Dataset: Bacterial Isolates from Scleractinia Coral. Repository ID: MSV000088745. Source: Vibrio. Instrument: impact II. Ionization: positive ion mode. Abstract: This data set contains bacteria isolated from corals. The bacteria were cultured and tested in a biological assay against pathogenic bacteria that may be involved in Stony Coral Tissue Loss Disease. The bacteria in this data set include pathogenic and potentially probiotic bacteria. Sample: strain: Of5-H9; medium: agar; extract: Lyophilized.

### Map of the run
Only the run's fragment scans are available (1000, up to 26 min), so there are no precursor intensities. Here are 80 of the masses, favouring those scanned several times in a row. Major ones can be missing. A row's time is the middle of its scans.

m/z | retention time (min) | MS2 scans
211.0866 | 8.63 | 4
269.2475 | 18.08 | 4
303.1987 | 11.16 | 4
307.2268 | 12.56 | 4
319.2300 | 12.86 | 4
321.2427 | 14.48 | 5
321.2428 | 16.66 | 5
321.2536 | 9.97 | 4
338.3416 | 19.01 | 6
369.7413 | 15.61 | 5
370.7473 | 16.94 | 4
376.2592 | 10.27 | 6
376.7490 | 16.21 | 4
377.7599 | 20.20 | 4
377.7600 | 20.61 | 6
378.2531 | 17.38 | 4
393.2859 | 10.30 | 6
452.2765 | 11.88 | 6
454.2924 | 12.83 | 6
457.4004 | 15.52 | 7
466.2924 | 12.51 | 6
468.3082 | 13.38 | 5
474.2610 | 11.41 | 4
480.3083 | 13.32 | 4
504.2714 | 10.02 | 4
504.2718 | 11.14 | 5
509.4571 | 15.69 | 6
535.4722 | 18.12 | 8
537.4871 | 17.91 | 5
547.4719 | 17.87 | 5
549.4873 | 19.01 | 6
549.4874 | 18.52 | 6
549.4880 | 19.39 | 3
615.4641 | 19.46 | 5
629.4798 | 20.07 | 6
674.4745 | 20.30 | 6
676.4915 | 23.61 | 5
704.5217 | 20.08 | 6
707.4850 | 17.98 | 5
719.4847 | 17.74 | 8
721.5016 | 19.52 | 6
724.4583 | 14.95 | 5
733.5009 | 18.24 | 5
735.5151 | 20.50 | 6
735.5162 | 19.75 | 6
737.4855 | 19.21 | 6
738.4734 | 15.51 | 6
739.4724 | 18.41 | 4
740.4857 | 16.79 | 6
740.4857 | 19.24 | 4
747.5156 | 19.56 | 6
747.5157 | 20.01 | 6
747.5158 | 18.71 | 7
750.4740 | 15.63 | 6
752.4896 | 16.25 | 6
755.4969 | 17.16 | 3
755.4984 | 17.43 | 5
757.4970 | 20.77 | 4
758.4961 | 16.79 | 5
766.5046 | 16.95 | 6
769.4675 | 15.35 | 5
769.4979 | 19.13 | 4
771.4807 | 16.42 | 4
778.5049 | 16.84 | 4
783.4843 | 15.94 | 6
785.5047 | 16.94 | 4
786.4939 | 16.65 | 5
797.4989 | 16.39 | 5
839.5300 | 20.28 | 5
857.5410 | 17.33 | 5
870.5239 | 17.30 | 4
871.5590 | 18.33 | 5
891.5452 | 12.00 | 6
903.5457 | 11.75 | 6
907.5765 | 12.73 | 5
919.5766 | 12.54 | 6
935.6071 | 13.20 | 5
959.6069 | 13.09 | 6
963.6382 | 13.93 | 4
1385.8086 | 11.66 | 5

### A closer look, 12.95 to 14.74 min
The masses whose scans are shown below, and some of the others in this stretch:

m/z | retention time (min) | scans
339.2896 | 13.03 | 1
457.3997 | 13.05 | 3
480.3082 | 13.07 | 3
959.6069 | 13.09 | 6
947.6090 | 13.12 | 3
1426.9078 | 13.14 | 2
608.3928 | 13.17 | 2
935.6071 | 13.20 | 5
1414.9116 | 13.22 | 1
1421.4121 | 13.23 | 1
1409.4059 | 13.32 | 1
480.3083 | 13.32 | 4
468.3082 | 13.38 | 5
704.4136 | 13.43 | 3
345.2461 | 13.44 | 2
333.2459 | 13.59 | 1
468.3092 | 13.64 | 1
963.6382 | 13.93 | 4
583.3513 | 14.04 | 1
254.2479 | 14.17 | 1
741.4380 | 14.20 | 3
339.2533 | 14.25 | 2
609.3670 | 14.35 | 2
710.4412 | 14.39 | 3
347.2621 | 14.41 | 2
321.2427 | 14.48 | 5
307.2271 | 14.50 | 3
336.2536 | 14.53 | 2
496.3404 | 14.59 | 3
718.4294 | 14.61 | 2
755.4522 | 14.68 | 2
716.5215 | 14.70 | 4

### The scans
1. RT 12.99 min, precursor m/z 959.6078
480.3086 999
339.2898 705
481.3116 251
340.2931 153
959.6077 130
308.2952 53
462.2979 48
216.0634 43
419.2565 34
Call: Fragment formulas: 480.3086 C23H47NO7P+, 462.2979 C23H45NO6P+, 339.2898 C21H39O3+, 308.2952 C20H38NO+, 216.0634 C5H15NO6P+. Ion formula C46H93N2O14P2+; adduct and structure open.

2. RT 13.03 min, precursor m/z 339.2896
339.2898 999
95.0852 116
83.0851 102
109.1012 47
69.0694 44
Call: Assigned ions: 95.0852 C7H11+, 83.0851 C6H11+. Ion formula C21H39O3+; adduct and structure open.

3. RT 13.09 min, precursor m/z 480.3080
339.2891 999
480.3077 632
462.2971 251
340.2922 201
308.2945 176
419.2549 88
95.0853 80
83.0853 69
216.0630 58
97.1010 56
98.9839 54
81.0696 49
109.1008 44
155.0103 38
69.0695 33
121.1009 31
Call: Assigned product ions: 462.2971 C23H45NO6P+, 339.2891 C21H39O3+, 308.2945 C20H38NO+. LPE 18:1, C23H46NO7P, [M+H]+; lysophosphatidylethanolamine by its class-specific fragments.

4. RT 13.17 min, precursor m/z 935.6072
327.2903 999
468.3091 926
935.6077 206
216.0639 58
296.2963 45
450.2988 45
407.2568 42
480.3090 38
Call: Fragments: 327.2903 C20H39O3+, 216.0639 C5H15NO6P+. Ion formula C44H93N2O14P2+; adduct and structure open. Likely class: Glycerophospholipids.

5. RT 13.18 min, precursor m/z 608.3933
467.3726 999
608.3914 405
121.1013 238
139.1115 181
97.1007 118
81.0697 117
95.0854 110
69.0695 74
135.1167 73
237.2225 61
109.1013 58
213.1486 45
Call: Ion formula C30H59NO9P+; adduct and structure open.

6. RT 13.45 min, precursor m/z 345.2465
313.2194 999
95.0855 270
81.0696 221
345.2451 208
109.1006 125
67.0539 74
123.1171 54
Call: Mass differences fit CH4O to 313.2194. Small ions: 123.1171 C9H15+, 109.1006 C8H13+, 95.0855 C7H11+, 81.0696 C6H9+, 67.0539 C5H7+. Candidate ion formulas, none certain: C19H37O3S+, score 0.38.

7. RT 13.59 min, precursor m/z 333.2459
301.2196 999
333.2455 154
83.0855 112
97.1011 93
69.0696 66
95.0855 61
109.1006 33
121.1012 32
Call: Assigned product ions: 301.2196 C17H33O2S+, 97.1011 C7H13+, 95.0855 C7H11+, 83.0855 C6H11+, 69.0696 C5H9+. Level 4: C18H36O3S | [M+H]+.

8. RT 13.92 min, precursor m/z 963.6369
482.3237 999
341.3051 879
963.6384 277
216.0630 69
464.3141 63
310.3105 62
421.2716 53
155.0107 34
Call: Assigned ions: 482.3237 C23H49NO7P+, 341.3051 C21H41O3+, 310.3105 C20H40NO+, 216.0630 C5H15NO6P+. Ion formula C46H97N2O14P2+; adduct and structure open.

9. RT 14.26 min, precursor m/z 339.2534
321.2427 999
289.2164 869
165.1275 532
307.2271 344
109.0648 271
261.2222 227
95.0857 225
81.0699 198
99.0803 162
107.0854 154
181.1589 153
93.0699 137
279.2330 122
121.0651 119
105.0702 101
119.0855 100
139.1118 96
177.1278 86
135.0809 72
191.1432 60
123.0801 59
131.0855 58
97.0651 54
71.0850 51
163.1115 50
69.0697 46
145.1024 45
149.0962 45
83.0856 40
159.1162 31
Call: Peaks explained: 321.2427 C20H33O3+, 307.2271 C19H31O3+, 289.2164 C19H29O2+, 261.2222 C18H29O+, 165.1275 C11H17O+, 109.0648 C7H9O+. Ion formula C20H35O4+; adduct and structure open.

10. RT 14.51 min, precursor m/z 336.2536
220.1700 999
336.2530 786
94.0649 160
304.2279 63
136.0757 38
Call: Assigned product ions: 304.2279 C19H30NO2+, 220.1700 C14H22NO+, 94.0649 C6H8N+. Likely formula C20H33NO3 ([M+H]+, ion C20H34NO3+).

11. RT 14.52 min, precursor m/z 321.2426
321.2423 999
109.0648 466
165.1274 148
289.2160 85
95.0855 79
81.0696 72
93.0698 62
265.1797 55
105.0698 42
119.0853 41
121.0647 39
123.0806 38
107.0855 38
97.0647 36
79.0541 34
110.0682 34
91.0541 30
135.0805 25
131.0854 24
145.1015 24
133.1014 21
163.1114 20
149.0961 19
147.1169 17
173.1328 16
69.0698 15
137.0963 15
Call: Assigned product ions: 165.1274 C11H17O+, 109.0648 C7H9O+, 105.0698 C8H9+, 95.0855 C7H11+, 93.0698 C7H9+, 81.0696 C6H9+. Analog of Methyltestosterone (CC12CCC(=O)C=C1CCC1C2CCC2(C)C1CCC2(C)O); mass difference +18.0106, +H2O. That gives C20H33O3+. The formula is firmer than the structure.

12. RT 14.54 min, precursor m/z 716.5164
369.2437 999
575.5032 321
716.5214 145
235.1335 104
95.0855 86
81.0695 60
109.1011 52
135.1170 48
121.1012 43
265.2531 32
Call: Small ions: 109.1011 C8H13+, 95.0855 C7H11+, 81.0695 C6H9+.

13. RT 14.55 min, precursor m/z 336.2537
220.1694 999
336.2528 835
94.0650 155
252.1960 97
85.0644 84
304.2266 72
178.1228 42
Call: Fragments: 252.1960 C15H26NO2+, 220.1694 C14H22NO+, 94.0650 C6H8N+, 85.0644 C5H9O+. Likely formula C20H33NO3 ([M+H]+, ion C20H34NO3+).

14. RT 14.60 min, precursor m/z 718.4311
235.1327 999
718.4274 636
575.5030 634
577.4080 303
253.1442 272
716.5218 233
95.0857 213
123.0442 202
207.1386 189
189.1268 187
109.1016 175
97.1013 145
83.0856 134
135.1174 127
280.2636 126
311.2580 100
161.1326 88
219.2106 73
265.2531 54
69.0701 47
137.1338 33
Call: Small ions: 123.0442 C7H7O2+, 109.1016 C8H13+, 97.1013 C7H13+, 95.0857 C7H11+, 83.0856 C6H11+.

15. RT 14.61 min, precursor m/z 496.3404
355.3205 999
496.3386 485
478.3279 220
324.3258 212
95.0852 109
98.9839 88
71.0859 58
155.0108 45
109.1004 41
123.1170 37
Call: lysophosphatidylethanolamine; LPE 19:0; C24H50NO7P; [M+H]+. The spectrum gives chain length, not branching or attachment site.

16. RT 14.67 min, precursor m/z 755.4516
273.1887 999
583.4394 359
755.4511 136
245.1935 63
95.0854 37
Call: Candidate ion formulas, none certain: C39H67N2O10S+, score 0.08.

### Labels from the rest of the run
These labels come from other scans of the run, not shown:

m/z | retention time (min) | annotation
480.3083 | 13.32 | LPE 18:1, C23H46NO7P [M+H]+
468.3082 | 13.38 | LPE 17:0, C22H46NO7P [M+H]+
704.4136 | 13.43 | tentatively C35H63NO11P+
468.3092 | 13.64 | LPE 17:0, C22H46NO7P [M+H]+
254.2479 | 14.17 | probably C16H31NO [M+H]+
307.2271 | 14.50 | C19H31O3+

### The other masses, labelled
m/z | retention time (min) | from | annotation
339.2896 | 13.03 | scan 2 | C21H39O3+
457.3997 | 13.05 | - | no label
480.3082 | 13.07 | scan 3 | LPE 18:1, C23H46NO7P [M+H]+
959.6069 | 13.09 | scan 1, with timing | probably [2M+H]+ of the molecule that gives 480.3082 (LPE 18:1)
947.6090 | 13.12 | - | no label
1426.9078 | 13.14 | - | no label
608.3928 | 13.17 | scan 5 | C30H59NO9P+
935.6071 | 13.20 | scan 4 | C44H93N2O14P2+
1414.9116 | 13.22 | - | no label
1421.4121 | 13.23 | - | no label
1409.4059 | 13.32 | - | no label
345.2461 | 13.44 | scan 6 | no label
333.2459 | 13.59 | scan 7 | probably C18H36O3S [M+H]+
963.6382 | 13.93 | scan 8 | C46H97N2O14P2+
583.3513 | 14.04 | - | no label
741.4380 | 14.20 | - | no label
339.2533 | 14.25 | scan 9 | C20H35O4+
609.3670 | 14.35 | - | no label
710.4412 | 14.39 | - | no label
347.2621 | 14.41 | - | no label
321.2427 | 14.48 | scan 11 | C20H33O3+
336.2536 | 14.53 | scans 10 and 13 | probably C20H33NO3 [M+H]+
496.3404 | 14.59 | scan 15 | LPE 19:0, C24H50NO7P [M+H]+
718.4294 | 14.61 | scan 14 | no label
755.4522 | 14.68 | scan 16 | no label
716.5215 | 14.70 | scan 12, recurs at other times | no label (perhaps background, or a peak's tail)

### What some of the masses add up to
- At 13.07 min, 2 masses probably come from one molecule, LPE 18:1 (C23H46NO7P): 480.3082 [M+H]+ and 959.6069 [2M+H]+.